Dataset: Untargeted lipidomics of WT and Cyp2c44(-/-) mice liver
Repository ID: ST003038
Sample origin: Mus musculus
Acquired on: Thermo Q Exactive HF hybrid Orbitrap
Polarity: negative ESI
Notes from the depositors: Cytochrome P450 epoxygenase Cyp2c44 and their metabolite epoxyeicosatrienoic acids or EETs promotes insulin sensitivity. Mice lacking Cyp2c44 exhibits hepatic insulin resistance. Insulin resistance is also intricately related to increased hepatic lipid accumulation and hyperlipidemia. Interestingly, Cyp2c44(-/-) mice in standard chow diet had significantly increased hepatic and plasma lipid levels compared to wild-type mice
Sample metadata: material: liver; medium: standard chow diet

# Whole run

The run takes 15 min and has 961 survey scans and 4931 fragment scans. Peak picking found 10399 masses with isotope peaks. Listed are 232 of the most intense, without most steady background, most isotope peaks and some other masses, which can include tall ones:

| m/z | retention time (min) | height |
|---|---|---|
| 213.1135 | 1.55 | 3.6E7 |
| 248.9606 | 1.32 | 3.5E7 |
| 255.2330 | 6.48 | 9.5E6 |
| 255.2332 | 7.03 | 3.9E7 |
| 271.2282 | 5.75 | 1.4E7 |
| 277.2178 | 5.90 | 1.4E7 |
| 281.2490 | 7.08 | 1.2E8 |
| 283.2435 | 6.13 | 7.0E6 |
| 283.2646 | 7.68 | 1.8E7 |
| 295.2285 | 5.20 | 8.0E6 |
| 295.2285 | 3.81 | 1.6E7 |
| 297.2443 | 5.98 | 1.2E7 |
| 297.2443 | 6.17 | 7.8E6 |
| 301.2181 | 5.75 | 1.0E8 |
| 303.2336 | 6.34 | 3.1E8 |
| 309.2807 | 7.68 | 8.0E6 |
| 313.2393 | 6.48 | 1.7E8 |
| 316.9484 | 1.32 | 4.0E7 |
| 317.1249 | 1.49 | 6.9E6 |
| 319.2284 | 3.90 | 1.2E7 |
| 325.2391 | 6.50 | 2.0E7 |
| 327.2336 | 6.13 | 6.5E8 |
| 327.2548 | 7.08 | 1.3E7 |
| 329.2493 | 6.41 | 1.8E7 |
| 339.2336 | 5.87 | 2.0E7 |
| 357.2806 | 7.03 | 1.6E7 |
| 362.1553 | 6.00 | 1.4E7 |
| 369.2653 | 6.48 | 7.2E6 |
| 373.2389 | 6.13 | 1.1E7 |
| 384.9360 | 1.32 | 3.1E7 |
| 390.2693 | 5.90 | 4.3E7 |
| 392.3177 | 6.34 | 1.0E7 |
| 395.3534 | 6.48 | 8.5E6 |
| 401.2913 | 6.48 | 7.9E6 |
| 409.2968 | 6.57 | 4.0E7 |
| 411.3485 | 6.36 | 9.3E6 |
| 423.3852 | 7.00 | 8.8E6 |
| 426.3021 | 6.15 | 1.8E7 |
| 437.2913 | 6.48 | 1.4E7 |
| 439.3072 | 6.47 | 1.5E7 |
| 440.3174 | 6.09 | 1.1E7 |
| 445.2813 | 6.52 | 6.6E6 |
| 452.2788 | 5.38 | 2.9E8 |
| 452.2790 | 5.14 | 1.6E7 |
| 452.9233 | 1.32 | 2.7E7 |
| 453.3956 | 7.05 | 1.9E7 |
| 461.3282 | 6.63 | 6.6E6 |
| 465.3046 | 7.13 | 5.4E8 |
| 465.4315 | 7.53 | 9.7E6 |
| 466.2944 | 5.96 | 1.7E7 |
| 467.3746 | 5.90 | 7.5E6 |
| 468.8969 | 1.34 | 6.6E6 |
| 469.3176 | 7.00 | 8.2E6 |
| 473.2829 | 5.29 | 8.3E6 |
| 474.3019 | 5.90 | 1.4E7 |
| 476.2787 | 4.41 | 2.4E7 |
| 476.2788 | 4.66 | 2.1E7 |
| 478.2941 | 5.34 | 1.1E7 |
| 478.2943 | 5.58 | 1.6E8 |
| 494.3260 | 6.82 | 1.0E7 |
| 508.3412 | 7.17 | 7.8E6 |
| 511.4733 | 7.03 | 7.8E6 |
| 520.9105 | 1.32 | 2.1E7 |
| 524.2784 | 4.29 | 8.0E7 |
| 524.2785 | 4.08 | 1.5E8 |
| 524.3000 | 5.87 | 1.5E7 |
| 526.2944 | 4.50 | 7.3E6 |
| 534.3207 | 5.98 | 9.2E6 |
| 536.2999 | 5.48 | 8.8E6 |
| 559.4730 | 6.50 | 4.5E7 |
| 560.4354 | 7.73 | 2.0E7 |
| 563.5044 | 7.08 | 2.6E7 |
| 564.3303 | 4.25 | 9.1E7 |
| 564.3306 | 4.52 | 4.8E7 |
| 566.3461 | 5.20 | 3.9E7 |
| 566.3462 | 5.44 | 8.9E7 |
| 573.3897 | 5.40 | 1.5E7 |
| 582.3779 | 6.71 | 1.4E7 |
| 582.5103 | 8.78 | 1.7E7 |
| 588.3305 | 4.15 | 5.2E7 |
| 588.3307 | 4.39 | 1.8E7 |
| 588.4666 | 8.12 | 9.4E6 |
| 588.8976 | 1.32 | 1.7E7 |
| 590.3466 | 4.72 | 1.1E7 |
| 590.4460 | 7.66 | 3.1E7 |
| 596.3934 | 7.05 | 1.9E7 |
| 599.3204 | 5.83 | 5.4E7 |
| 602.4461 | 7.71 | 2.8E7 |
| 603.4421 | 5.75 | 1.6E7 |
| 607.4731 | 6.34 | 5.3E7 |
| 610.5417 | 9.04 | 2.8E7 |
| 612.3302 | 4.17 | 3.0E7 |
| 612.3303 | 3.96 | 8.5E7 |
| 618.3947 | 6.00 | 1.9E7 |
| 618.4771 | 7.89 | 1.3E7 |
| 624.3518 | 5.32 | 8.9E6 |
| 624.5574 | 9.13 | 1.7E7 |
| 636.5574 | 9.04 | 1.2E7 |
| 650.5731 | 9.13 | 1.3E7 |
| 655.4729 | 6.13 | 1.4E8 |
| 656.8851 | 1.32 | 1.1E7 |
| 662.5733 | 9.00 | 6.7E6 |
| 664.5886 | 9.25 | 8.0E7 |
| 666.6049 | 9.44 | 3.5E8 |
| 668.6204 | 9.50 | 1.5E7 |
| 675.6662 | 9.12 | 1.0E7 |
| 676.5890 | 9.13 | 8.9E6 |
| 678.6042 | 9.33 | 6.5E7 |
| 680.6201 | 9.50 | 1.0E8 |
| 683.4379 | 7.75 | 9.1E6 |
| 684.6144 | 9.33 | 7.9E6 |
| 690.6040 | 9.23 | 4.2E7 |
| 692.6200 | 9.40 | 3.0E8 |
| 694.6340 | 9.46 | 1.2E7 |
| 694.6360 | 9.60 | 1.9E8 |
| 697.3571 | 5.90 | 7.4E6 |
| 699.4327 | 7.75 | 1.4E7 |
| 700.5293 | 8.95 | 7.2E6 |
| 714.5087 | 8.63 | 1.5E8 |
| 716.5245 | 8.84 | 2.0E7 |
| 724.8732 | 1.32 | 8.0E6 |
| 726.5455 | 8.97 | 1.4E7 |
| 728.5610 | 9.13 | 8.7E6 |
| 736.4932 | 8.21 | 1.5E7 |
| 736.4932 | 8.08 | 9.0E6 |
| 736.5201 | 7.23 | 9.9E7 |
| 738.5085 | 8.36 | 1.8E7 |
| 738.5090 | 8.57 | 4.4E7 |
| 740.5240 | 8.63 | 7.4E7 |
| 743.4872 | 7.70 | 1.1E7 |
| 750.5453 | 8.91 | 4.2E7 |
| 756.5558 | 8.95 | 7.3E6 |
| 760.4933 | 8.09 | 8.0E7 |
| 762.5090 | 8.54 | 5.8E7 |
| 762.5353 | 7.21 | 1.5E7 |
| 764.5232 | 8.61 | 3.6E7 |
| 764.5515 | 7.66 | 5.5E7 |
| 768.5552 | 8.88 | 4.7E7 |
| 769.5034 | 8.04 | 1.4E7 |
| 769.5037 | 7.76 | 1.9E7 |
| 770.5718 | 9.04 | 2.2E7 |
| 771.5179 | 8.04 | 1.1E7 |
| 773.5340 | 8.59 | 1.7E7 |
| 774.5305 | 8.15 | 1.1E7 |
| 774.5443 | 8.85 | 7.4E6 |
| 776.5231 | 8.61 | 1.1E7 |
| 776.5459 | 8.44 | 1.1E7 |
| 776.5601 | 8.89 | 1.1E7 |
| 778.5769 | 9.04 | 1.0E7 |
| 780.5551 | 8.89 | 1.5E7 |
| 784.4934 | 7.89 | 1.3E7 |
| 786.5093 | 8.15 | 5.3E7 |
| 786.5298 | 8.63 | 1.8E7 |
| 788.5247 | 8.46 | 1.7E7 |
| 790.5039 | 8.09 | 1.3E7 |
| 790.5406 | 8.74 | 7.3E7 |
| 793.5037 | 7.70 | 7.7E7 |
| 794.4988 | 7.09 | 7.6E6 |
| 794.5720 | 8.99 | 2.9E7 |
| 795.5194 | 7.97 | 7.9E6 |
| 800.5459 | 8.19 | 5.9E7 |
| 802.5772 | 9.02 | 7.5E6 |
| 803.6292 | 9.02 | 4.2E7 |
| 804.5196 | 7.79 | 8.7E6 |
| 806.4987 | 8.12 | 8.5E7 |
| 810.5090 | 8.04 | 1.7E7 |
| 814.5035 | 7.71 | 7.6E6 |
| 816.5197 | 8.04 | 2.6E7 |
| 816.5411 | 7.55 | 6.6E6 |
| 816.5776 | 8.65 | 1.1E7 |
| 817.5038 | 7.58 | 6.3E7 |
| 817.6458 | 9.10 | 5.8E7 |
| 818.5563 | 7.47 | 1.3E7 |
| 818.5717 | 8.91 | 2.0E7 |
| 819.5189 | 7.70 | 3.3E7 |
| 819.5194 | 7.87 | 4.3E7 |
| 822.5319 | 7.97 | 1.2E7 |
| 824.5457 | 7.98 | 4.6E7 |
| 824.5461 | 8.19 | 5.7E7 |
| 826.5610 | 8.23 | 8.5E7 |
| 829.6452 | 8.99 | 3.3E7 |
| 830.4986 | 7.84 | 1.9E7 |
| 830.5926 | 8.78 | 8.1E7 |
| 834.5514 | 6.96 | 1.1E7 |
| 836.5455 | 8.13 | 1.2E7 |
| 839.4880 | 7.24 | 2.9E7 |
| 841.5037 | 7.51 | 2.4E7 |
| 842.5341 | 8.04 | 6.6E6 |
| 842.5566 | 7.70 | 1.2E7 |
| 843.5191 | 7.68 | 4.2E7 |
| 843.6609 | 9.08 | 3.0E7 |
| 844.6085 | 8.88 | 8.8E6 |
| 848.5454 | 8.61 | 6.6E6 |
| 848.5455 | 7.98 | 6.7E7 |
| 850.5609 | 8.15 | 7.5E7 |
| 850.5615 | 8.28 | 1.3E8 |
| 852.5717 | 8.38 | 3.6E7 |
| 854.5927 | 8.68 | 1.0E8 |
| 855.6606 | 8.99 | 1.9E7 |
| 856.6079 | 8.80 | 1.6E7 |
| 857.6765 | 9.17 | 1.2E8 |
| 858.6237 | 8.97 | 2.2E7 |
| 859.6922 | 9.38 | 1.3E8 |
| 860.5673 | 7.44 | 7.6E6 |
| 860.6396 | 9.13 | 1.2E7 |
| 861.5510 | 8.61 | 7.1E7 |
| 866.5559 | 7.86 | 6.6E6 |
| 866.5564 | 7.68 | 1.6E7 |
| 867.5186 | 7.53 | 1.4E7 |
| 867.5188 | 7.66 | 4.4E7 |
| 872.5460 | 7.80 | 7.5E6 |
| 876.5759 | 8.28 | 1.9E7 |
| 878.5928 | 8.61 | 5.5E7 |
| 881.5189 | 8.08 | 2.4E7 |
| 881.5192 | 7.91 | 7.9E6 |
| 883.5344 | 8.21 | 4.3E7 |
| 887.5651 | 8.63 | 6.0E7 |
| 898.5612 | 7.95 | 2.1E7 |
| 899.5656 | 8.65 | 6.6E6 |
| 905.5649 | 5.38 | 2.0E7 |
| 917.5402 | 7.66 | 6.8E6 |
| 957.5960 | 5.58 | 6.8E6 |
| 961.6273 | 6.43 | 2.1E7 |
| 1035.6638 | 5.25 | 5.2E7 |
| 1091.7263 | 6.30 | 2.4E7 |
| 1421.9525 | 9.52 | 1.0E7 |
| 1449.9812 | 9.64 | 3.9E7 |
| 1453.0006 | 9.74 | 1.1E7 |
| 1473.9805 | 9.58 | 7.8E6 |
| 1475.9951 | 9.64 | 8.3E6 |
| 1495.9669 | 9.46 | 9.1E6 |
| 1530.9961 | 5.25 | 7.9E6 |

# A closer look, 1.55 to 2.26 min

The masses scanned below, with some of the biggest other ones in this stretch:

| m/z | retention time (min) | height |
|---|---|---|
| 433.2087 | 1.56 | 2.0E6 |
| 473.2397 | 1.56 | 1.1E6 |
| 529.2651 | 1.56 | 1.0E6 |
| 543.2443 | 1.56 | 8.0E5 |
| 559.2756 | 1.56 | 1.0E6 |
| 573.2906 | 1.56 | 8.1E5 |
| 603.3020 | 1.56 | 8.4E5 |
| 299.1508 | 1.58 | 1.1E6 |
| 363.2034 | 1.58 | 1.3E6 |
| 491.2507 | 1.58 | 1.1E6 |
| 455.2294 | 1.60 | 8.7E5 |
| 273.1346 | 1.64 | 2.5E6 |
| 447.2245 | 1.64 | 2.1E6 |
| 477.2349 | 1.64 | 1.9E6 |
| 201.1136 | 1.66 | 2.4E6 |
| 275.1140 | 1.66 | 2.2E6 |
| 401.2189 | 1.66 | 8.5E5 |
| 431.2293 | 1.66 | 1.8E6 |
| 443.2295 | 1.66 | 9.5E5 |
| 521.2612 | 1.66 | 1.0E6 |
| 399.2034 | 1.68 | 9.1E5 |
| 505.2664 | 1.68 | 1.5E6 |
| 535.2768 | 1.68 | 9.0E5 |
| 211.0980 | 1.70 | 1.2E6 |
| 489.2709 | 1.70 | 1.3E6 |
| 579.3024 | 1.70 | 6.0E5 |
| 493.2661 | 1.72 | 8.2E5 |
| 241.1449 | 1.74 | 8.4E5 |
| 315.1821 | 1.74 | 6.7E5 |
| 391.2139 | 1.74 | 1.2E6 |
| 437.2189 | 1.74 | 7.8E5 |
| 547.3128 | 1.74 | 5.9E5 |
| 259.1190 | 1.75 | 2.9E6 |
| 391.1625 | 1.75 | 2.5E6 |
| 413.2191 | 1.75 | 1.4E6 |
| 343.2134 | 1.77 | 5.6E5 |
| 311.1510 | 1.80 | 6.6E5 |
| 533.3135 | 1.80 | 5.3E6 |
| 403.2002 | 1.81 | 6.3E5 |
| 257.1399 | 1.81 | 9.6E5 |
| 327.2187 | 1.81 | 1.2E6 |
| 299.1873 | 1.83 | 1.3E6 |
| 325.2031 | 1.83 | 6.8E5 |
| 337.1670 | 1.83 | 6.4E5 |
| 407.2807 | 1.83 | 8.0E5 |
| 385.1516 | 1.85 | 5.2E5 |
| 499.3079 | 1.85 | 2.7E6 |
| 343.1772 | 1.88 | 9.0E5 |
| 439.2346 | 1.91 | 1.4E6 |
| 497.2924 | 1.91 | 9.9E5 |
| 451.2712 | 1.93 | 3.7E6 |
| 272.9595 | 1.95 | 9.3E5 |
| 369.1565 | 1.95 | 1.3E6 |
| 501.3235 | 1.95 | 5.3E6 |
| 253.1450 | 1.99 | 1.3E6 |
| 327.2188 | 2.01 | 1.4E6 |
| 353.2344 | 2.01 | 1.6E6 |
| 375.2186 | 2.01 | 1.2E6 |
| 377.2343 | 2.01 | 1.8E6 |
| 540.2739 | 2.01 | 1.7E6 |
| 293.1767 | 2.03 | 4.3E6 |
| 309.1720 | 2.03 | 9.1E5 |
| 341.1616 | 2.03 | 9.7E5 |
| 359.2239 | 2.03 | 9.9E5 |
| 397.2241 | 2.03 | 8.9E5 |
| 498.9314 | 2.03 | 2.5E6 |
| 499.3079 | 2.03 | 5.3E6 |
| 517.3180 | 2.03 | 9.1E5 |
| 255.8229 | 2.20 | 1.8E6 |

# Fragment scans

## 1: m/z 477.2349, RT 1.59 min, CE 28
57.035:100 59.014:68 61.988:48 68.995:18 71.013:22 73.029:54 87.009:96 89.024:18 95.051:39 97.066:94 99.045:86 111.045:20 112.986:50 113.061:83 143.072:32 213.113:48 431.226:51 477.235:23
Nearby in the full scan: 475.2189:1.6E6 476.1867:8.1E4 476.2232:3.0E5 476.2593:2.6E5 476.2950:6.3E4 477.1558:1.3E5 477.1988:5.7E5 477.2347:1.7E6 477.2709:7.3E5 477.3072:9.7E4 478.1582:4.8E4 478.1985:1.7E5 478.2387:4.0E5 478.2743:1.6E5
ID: The ion is C22H37O11-.
Fragment ions:
  57.035: C3H5O-
  59.014: C2H3O2-
  71.013: C3H3O2-
  73.029: C3H5O2-
  87.009: C3H3O3-
  89.024: C3H5O3-
  95.051: C6H7O-
  97.066: C6H9O-
  99.045: C5H7O2-
  111.045: C6H7O2-
  113.061: C6H9O2-
  143.072: C7H11O3-
  213.113: C11H17O4-
  477.235: precursor

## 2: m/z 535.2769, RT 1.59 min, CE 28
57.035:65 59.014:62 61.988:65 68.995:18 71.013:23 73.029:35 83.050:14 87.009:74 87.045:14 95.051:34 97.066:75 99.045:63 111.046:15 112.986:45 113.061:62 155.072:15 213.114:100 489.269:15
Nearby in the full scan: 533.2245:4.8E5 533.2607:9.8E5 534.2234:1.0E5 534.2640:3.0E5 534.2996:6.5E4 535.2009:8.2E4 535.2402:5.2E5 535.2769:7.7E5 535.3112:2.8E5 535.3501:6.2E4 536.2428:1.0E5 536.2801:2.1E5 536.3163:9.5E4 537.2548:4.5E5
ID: The ion is C25H43O12-.
Fragment ions:
  57.035: C3H5O-
  59.014: C2H3O2-
  71.013: C3H3O2-
  73.029: C3H5O2-
  83.050: C5H7O-
  87.009: C3H3O3-
  87.045: C4H7O2-
  95.051: C6H7O-
  97.066: C6H9O-
  99.045: C5H7O2-
  111.046: C6H7O2-
  113.061: C6H9O2-
  155.072: C8H11O3-
  213.114: C11H17O4-

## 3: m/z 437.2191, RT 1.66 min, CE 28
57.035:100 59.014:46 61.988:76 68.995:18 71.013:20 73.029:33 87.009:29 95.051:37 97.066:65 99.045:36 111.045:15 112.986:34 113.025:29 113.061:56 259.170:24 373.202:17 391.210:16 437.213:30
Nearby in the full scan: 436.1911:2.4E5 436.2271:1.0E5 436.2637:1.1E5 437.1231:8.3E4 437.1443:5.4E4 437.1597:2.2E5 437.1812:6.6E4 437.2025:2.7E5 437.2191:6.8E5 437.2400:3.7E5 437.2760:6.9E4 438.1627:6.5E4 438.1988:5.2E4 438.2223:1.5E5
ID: The ion is C23H33O8-.
Fragment ions:
  57.035: C3H5O-
  59.014: C2H3O2-
  73.029: C3H5O2-
  87.009: C3H3O3-
  95.051: C6H7O-
  97.066: C6H9O-
  99.045: C5H7O2-
  111.045: C6H7O2-
  113.025: C5H5O3-
  113.061: C6H9O2-
  259.170: C17H23O2-
  373.202: C22H29O5- loss of CH2O2 + H2O

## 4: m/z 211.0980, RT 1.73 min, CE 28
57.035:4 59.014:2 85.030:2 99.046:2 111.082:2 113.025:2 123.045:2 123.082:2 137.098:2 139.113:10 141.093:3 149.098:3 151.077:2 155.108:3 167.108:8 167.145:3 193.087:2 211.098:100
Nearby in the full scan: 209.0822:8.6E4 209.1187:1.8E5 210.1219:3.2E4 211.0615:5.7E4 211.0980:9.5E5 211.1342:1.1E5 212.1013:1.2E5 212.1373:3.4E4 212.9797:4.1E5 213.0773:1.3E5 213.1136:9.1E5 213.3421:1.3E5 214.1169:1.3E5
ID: The ion is C11H15O4-.
Fragment ions:
  57.035: C3H5O-
  59.014: C2H3O2-
  85.030: C4H5O2-
  99.046: C5H7O2-
  111.082: C7H11O-
  113.025: C5H5O3- loss of C6H10O
  123.045: C7H7O2- loss of C4H8O2
  123.082: C8H11O- loss of C3H4O3
  137.098: C9H13O- loss of C2H2O3
  139.113: C9H15O- loss of C2O3
  141.093: C8H13O2- loss of C3H2O2
  149.098: C10H13O- loss of CH2O3
  151.077: C9H11O2- loss of C2H4O2
  155.108: C9H15O2- loss of C2O2
  167.108: C10H15O2- loss of CO2
  193.087: C11H13O3- loss of H2O
  211.098: precursor

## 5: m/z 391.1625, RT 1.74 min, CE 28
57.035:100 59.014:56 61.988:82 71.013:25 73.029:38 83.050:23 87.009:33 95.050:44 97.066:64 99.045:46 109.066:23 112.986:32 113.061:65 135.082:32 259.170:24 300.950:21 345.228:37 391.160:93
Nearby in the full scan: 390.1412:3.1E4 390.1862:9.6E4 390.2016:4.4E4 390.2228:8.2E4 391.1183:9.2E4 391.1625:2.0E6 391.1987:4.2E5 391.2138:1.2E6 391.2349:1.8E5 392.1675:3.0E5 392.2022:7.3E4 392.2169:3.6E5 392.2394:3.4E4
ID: Ion formula probably C17H27O10-. Another ion of the same compound would help confirm this.
Fragment ions:
  57.035: C3H5O-
  59.014: C2H3O2-
  71.013: C3H3O2-
  73.029: C3H5O2-
  83.050: C5H7O-
  87.009: C3H3O3-
  95.050: C6H7O-
  97.066: C6H9O-
  99.045: C5H7O2-
  109.066: C7H9O-
  113.061: C6H9O2-
  135.082: C9H11O-
  391.160: precursor

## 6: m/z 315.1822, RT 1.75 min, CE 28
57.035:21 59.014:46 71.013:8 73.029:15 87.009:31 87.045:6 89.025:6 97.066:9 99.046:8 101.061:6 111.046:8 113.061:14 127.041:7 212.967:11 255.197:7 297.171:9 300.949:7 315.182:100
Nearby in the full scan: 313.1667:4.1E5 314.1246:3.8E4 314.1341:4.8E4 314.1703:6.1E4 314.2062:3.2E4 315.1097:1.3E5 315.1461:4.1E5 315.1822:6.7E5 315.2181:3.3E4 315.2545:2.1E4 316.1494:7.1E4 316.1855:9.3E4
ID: The ion is C16H27O6-.
Fragment ions:
  57.035: C3H5O-
  59.014: C2H3O2-
  71.013: C3H3O2-
  73.029: C3H5O2-
  87.009: C3H3O3-
  87.045: C4H7O2-
  89.025: C3H5O3-
  97.066: C6H9O-
  99.046: C5H7O2-
  101.061: C5H9O2-
  111.046: C6H7O2-
  113.061: C6H9O2-
  127.041: C6H7O3-
  297.171: C16H25O5- loss of H2O
  315.182: precursor

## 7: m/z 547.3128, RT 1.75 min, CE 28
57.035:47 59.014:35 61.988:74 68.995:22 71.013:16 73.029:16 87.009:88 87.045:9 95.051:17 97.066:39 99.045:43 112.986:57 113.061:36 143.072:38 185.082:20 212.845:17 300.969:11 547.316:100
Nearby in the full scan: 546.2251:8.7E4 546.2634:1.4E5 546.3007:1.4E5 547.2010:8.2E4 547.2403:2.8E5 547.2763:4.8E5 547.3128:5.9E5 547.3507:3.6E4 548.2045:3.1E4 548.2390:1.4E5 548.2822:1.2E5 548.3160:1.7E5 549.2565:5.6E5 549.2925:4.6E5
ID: Small ions: 143.072 C7H11O3-, 113.061 C6H9O2-, 99.045 C5H7O2-, 97.066 C6H9O-, 95.051 C6H7O-, 87.045 C4H7O2-, 87.009 C3H3O3-, 73.029 C3H5O2-, 59.014 C2H3O2-, 57.035 C3H5O-. The spectrum may be mixed.

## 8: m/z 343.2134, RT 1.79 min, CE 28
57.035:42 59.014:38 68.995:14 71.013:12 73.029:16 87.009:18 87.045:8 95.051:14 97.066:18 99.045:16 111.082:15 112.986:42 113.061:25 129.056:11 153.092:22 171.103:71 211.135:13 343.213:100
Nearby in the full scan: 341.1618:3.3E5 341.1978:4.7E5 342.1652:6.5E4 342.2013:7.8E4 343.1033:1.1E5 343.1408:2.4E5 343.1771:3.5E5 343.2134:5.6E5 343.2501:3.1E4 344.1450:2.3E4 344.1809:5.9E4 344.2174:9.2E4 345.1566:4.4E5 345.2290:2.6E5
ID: The ion is C18H31O6-.
Fragment ions:
  57.035: C3H5O-
  59.014: C2H3O2-
  71.013: C3H3O2-
  73.029: C3H5O2-
  87.009: C3H3O3-
  87.045: C4H7O2-
  95.051: C6H7O-
  97.066: C6H9O-
  99.045: C5H7O2-
  111.082: C7H11O-
  113.061: C6H9O2-
  129.056: C6H9O3-
  153.092: C9H13O2-
  171.103: C9H15O3-
  211.135: C12H19O3-
  343.213: precursor

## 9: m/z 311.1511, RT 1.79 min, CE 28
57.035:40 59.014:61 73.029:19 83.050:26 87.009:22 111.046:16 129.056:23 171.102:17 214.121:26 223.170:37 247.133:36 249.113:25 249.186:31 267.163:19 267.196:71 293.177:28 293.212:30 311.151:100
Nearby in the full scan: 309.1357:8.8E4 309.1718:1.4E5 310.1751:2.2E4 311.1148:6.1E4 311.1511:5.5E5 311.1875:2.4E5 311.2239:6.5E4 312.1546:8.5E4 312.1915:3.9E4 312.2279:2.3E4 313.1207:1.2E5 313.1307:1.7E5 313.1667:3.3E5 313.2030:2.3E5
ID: Ion formula probably C16H23O6-.
Fragment ions:
  57.035: C3H5O-
  59.014: C2H3O2-
  73.029: C3H5O2-
  83.050: C5H7O-
  87.009: C3H3O3-
  111.046: C6H7O2-
  129.056: C6H9O3-
  171.102: C9H15O3-
  249.113: C14H17O4- loss of C2H6O2
  311.151: precursor

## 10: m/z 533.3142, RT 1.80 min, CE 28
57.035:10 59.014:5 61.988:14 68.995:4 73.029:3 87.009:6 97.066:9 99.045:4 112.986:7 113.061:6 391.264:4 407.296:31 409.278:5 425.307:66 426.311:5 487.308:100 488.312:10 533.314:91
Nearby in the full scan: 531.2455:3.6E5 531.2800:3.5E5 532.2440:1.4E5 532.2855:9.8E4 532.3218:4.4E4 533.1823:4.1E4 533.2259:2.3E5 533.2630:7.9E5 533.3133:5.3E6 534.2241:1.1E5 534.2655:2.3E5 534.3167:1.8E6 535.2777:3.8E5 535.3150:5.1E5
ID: Precursor loses CH2O2 to 487.308. Small ions: 113.061 C6H9O2-, 97.066 C6H9O-, 87.009 C3H3O3-, 59.014 C2H3O2-, 57.035 C3H5O-. Formula candidates: C31H41N4O4- 0.42.

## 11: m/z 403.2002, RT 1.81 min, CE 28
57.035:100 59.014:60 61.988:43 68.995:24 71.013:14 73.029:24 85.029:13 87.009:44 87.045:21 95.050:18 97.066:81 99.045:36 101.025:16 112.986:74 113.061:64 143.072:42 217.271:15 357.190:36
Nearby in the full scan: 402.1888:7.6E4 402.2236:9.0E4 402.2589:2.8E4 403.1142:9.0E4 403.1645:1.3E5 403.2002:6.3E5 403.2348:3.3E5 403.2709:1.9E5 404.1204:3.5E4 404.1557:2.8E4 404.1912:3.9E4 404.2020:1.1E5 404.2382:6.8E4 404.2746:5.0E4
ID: Small ions: 143.072 C7H11O3-, 113.061 C6H9O2-, 101.025 C4H5O3-, 99.045 C5H7O2-, 97.066 C6H9O-, 95.050 C6H7O-, 87.045 C4H7O2-, 87.009 C3H3O3-, 85.029 C4H5O2-, 59.014 C2H3O2-, 57.035 C3H5O-. The spectrum may be mixed.

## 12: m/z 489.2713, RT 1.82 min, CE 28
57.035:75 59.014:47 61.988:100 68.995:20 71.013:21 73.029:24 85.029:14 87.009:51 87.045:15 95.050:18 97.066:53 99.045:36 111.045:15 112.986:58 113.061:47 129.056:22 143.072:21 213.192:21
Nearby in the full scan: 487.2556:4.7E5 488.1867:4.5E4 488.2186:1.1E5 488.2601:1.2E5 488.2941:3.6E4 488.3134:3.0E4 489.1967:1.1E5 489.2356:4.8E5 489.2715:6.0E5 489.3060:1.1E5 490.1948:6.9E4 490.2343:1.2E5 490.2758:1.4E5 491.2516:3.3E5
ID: Small ions: 143.072 C7H11O3-, 129.056 C6H9O3-, 113.061 C6H9O2-, 111.045 C6H7O2-, 99.045 C5H7O2-, 97.066 C6H9O-, 95.050 C6H7O-, 87.045 C4H7O2-, 87.009 C3H3O3-, 85.029 C4H5O2-, 73.029 C3H5O2-, 59.014 C2H3O2-, 57.035 C3H5O-. The spectrum may be mixed.

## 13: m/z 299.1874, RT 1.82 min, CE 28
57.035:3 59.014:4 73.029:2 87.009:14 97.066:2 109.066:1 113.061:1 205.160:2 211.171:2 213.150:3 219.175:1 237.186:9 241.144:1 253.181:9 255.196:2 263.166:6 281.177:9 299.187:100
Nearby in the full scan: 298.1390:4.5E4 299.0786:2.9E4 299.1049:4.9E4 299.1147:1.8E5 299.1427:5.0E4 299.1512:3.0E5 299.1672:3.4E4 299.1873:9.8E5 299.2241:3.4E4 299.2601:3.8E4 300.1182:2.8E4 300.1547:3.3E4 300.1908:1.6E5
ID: The ion is C16H27O5-.
Fragment ions:
  57.035: C3H5O-
  59.014: C2H3O2-
  73.029: C3H5O2-
  87.009: C3H3O3-
  97.066: C6H9O-
  109.066: C7H9O-
  113.061: C6H9O2-
  205.160: C14H21O- loss of C2H6O4
  211.171: C13H23O2- loss of C3H4O3
  213.150: C12H21O3- loss of C4H6O2
  219.175: C15H23O- loss of CH4O4
  237.186: C15H25O2- loss of CH2O3
  241.144: C13H21O4- loss of C3H6O
  253.181: C15H25O3- loss of CH2O2
  255.196: C15H27O3- loss of CO2
  263.166: C16H23O3- loss of 2 H2O
  281.177: C16H25O4- loss of H2O
  299.187: precursor

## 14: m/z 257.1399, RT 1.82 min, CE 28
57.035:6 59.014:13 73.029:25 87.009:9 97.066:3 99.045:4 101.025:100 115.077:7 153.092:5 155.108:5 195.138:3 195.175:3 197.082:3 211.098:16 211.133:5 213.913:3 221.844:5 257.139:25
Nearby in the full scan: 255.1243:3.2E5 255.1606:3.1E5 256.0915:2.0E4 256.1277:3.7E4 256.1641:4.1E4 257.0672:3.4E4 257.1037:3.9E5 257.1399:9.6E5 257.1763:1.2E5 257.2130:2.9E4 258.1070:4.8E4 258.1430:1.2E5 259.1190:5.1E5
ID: The ion is C13H21O5-.
Fragment ions:
  57.035: C3H5O-
  59.014: C2H3O2-
  73.029: C3H5O2-
  87.009: C3H3O3-
  101.025: C4H5O3-
  115.077: C6H11O2-
  153.092: C9H13O2-
  155.108: C9H15O2-
  211.098: C11H15O4- loss of C2H6O
  257.139: precursor

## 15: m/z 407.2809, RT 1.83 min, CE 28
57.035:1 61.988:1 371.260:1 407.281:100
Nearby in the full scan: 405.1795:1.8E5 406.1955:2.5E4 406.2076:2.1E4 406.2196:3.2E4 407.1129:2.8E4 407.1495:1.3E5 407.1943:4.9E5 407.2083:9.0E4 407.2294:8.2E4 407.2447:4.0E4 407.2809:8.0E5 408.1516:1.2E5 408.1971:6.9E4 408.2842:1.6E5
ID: The ion is C24H39O5-. Likely class: Steroids and steroid derivatives. The spectrum may be mixed.
Fragment ions:
  57.035: C3H5O-
  371.260: C24H35O3- loss of 2 H2O
  407.281: precursor

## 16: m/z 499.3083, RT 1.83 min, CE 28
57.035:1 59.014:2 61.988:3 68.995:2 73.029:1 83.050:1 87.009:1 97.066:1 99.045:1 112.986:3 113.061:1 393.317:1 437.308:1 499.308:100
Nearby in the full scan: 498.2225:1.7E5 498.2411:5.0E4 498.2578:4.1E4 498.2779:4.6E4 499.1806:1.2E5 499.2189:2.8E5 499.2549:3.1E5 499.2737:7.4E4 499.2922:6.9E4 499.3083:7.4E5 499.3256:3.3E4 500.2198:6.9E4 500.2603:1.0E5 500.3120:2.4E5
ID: Small ions: 113.061 C6H9O2-, 99.045 C5H7O2-, 97.066 C6H9O-, 87.009 C3H3O3-, 83.050 C5H7O-, 59.014 C2H3O2-, 57.035 C3H5O-. The spectrum may be mixed.

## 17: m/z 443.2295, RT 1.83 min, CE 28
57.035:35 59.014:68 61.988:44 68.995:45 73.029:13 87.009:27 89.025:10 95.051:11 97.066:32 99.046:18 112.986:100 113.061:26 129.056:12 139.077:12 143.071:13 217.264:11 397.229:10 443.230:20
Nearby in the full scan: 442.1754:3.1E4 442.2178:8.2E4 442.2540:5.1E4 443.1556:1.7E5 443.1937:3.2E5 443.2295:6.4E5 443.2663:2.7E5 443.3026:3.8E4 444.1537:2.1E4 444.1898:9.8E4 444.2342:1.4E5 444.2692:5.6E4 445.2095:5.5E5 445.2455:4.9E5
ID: Ion formula probably C22H35O9-. The spectrum may be mixed.
Fragment ions:
  57.035: C3H5O-
  59.014: C2H3O2-
  73.029: C3H5O2-
  87.009: C3H3O3-
  89.025: C3H5O3-
  95.051: C6H7O-
  97.066: C6H9O-
  99.046: C5H7O2-
  113.061: C6H9O2-
  129.056: C6H9O3-
  139.077: C8H11O2-
  143.071: C7H11O3-
  443.230: precursor

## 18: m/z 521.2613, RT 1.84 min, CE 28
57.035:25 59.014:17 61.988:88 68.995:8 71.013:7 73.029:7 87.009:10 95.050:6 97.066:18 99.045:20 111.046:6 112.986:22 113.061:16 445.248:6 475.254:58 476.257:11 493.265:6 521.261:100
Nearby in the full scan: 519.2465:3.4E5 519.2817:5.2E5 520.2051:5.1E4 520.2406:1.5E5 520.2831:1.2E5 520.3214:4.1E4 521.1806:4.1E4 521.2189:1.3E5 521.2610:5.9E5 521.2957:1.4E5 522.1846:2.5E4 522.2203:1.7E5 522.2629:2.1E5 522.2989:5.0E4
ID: Ion formula probably C24H41O12-. Another ion of the same compound would help confirm this.
Fragment ions:
  57.035: C3H5O-
  59.014: C2H3O2-
  71.013: C3H3O2-
  73.029: C3H5O2-
  87.009: C3H3O3-
  95.050: C6H7O-
  97.066: C6H9O-
  99.045: C5H7O2-
  111.046: C6H7O2-
  113.061: C6H9O2-
  475.254: C23H39O10- loss of CH2O2
  493.265: C23H41O11- loss of CO
  521.261: precursor

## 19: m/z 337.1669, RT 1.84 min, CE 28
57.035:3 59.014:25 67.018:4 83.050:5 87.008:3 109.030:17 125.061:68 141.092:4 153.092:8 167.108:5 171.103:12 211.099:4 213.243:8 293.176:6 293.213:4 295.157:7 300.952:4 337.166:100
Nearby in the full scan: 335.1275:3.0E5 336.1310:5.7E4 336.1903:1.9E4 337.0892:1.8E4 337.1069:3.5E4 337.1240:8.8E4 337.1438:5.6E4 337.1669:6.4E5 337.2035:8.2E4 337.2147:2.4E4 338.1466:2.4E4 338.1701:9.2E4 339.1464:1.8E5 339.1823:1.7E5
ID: Ion formula probably C18H25O6-.
Fragment ions:
  57.035: C3H5O-
  59.014: C2H3O2-
  67.018: C4H3O-
  83.050: C5H7O-
  87.008: C3H3O3-
  109.030: C6H5O2-
  125.061: C7H9O2-
  141.092: C8H13O2-
  153.092: C9H13O2-
  167.108: C10H15O2-
  171.103: C9H15O3-
  211.099: C11H15O4-
  293.176: C17H25O4- loss of CO2
  295.157: C16H23O5- loss of C2H2O
  337.166: precursor

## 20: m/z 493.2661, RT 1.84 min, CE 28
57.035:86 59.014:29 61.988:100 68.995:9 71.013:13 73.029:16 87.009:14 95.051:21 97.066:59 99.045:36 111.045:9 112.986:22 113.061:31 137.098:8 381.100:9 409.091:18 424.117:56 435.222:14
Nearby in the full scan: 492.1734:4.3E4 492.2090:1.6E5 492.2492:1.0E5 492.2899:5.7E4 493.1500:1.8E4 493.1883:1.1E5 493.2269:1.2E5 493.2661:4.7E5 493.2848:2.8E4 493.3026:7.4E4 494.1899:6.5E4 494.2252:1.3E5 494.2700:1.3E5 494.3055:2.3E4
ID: Small ions: 137.098 C9H13O-, 113.061 C6H9O2-, 111.045 C6H7O2-, 99.045 C5H7O2-, 97.066 C6H9O-, 95.051 C6H7O-, 87.009 C3H3O3-, 59.014 C2H3O2-, 57.035 C3H5O-.

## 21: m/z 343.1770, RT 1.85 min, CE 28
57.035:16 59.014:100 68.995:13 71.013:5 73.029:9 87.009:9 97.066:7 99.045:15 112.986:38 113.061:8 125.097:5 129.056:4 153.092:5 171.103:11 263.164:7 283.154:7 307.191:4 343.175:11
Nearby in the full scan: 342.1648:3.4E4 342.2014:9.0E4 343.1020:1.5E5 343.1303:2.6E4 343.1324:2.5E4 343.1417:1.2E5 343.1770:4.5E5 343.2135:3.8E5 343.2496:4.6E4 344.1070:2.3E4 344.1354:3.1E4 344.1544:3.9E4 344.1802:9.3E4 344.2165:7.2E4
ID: Ion formula probably C17H27O7-. Another ion of the same compound would help confirm this. The spectrum may be mixed.
Fragment ions:
  57.035: C3H5O-
  59.014: C2H3O2-
  71.013: C3H3O2-
  73.029: C3H5O2-
  87.009: C3H3O3-
  97.066: C6H9O-
  99.045: C5H7O2-
  113.061: C6H9O2-
  125.097: C8H13O-
  129.056: C6H9O3-
  153.092: C9H13O2-
  171.103: C9H15O3-
  343.175: precursor

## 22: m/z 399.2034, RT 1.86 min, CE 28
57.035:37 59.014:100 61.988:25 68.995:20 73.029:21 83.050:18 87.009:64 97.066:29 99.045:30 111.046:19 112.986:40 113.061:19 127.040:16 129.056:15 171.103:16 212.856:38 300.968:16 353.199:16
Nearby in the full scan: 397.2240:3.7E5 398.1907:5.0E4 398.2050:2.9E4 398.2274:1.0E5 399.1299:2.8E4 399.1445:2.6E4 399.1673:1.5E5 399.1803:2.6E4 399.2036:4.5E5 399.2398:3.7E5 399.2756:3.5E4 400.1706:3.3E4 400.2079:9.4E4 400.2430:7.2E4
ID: Ion formula probably C20H31O8-. Another ion of the same compound would help confirm this. The spectrum may be mixed.
Fragment ions:
  57.035: C3H5O-
  59.014: C2H3O2-
  73.029: C3H5O2-
  83.050: C5H7O-
  87.009: C3H3O3-
  97.066: C6H9O-
  99.045: C5H7O2-
  111.046: C6H7O2-
  113.061: C6H9O2-
  127.040: C6H7O3-
  129.056: C6H9O3-
  171.103: C9H15O3-
  353.199: C19H29O6- loss of CH2O2

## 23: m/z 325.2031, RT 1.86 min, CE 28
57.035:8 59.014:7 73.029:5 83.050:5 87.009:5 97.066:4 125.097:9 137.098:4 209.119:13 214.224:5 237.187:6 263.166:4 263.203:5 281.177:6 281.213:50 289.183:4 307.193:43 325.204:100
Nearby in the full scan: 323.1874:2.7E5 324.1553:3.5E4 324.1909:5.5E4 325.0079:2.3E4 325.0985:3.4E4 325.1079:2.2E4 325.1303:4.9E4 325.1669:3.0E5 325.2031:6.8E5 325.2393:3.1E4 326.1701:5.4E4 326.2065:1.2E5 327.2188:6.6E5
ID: Likely formula C18H30O5 ([M-H]-, ion C18H29O5-).
Fragment ions:
  57.035: C3H5O-
  59.014: C2H3O2-
  73.029: C3H5O2-
  83.050: C5H7O-
  87.009: C3H3O3-
  97.066: C6H9O-
  125.097: C8H13O-
  137.098: C9H13O-
  209.119: C12H17O3-
  263.166: C16H23O3- loss of C2H6O2
  263.203: C17H27O2- loss of CH2O3
  281.177: C16H25O4- loss of C2H4O
  281.213: C17H29O3- loss of CO2
  307.193: C18H27O4- loss of H2O
  325.204: precursor

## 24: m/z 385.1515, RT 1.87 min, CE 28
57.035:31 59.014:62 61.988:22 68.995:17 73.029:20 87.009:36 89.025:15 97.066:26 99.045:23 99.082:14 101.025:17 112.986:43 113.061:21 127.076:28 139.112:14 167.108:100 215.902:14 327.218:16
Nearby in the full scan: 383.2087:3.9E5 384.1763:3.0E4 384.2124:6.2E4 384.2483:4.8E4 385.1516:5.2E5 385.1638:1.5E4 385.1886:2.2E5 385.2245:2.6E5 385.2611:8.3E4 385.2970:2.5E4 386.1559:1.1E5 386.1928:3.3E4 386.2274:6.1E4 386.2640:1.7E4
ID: Small ions: 127.076 C7H11O2-, 113.061 C6H9O2-, 101.025 C4H5O3-, 99.082 C6H11O-, 99.045 C5H7O2-, 97.066 C6H9O-, 89.025 C3H5O3-, 87.009 C3H3O3-, 59.014 C2H3O2-, 57.035 C3H5O-. The spectrum may be mixed.

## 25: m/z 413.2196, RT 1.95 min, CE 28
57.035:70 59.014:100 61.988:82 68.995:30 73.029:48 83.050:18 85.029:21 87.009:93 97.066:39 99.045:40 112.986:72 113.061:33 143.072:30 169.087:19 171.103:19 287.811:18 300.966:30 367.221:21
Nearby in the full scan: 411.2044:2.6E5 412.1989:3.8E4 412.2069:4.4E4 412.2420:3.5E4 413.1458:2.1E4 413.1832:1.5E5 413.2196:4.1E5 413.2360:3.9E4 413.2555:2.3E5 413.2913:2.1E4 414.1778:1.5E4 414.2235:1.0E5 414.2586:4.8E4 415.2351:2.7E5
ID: Ion formula probably C21H33O8-. Another ion of the same compound would help confirm this. The spectrum may be mixed.
Fragment ions:
  57.035: C3H5O-
  59.014: C2H3O2-
  73.029: C3H5O2-
  83.050: C5H7O-
  85.029: C4H5O2-
  87.009: C3H3O3-
  97.066: C6H9O-
  99.045: C5H7O2-
  113.061: C6H9O2-
  143.072: C7H11O3-
  169.087: C9H13O3-
  171.103: C9H15O3-

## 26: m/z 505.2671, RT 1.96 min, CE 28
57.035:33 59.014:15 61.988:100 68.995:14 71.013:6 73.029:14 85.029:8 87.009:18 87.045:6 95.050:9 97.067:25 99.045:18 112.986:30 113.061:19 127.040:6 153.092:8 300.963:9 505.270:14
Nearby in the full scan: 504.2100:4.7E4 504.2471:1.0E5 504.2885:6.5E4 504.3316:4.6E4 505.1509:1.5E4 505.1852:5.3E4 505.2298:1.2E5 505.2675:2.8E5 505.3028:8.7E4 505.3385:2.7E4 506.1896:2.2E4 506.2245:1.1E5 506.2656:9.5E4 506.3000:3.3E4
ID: Small ions: 127.040 C6H7O3-, 113.061 C6H9O2-, 99.045 C5H7O2-, 97.067 C6H9O-, 95.050 C6H7O-, 87.045 C4H7O2-, 87.009 C3H3O3-, 85.029 C4H5O2-, 59.014 C2H3O2-, 57.035 C3H5O-. The spectrum may be mixed.

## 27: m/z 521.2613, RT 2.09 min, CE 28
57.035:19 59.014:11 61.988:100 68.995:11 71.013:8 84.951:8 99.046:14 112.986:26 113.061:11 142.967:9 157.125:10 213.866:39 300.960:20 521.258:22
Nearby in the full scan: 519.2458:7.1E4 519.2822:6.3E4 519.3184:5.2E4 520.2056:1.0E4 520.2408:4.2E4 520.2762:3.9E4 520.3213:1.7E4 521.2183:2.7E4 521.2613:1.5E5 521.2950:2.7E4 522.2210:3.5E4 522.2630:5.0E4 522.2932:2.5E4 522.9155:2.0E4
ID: Ion formula probably C24H41O12-. This spectrum alone may not be enough to confirm it. Much of the strong signal is not assigned to this ion.

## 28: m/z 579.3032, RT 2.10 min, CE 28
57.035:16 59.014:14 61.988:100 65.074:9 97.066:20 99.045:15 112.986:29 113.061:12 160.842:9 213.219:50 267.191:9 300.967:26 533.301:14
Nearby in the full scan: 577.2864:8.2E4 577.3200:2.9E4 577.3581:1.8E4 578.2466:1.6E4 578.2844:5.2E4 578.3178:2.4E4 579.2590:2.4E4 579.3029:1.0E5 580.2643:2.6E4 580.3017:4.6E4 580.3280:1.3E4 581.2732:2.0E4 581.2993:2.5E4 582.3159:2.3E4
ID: Small ions: 113.061 C6H9O2-, 99.045 C5H7O2-, 97.066 C6H9O-, 59.014 C2H3O2-, 57.035 C3H5O-.

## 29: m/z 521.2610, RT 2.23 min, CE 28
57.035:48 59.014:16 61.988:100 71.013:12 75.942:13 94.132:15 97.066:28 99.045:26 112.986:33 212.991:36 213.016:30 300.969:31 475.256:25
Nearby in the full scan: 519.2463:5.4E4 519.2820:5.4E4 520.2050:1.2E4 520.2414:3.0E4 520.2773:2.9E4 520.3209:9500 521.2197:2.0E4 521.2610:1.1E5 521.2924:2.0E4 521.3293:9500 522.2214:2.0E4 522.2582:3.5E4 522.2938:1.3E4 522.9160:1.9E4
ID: Ion formula probably C24H41O12-. This spectrum alone may not be enough to confirm it. Much of the strong signal is not assigned to this ion.

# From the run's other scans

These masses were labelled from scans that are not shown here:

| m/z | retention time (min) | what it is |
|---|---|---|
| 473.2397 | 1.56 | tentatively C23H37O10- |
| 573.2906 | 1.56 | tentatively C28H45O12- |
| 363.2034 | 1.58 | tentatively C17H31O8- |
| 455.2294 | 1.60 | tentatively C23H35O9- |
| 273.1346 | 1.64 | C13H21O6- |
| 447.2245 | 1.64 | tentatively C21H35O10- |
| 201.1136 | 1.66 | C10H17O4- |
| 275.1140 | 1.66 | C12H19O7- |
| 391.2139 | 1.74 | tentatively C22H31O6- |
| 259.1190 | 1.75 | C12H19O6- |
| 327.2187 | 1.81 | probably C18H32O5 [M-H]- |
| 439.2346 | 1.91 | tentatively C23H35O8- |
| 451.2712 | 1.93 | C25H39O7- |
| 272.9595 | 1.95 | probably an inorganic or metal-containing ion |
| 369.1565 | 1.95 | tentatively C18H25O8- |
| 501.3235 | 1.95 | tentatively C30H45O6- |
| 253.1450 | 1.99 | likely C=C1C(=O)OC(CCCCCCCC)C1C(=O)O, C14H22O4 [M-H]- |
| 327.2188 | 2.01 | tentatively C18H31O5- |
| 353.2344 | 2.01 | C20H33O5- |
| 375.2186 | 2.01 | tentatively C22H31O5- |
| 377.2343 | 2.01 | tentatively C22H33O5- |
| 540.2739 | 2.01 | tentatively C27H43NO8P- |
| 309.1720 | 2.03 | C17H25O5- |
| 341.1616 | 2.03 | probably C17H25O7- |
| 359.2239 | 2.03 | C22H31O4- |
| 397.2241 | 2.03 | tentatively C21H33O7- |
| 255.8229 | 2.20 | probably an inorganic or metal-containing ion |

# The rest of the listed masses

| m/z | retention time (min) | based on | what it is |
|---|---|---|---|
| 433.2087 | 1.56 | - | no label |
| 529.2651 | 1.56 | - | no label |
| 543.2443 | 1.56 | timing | probably [M-H+CH3COONa]- of the molecule that gives 521.2612 (tentatively C22H38O10) |
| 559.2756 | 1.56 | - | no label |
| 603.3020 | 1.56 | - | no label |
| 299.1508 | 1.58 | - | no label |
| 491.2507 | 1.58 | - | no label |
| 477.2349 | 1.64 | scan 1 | C22H37O11- |
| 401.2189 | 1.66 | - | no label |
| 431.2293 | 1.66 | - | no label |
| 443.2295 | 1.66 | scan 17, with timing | probably [M-H-H2O]- of the molecule that gives 521.2612 (tentatively C22H38O10) |
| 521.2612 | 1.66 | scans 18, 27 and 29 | tentatively C24H41O12-, which with 543.2443 and 443.2295 fits [M+CH3COO]- of C22H38O10 |
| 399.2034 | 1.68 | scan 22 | tentatively C20H31O8- (the spectrum may be mixed) |
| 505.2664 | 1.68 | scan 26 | no label |
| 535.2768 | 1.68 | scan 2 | C25H43O12- |
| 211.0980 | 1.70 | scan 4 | C11H15O4- |
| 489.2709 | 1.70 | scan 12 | no label |
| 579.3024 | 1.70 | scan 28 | no label |
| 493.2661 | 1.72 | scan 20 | no label |
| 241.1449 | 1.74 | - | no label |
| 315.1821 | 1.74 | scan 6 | C16H27O6- |
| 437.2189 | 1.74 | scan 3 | C23H33O8- |
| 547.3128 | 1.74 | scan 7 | no label |
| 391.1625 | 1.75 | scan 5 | tentatively C17H27O10- |
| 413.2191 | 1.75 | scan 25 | tentatively C21H33O8- (the spectrum may be mixed) |
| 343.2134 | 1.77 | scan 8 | C18H31O6- |
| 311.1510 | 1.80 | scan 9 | tentatively C16H23O6- |
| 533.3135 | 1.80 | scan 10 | no label |
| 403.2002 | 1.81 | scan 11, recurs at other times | no label (perhaps background, or a peak's tail) |
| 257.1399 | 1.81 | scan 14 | C13H21O5- |
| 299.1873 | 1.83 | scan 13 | C16H27O5- |
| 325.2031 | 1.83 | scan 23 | probably C18H30O5 [M-H]- |
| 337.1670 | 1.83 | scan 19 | tentatively C18H25O6- |
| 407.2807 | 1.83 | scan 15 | C24H39O5- (the spectrum may be mixed) |
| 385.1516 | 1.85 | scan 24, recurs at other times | no label (perhaps background, or a peak's tail) |
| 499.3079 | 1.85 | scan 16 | no label |
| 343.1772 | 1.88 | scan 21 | tentatively C17H27O7- (the spectrum may be mixed) |
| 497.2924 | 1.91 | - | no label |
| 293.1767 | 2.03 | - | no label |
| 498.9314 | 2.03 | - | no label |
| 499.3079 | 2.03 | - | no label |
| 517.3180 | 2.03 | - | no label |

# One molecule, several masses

- At 1.66 min, 3 masses probably come from one molecule, C22H38O10: 521.2612 [M+CH3COO]-, 543.2443 [M-H+CH3COONa]- and 443.2295 [M-H-H2O]-.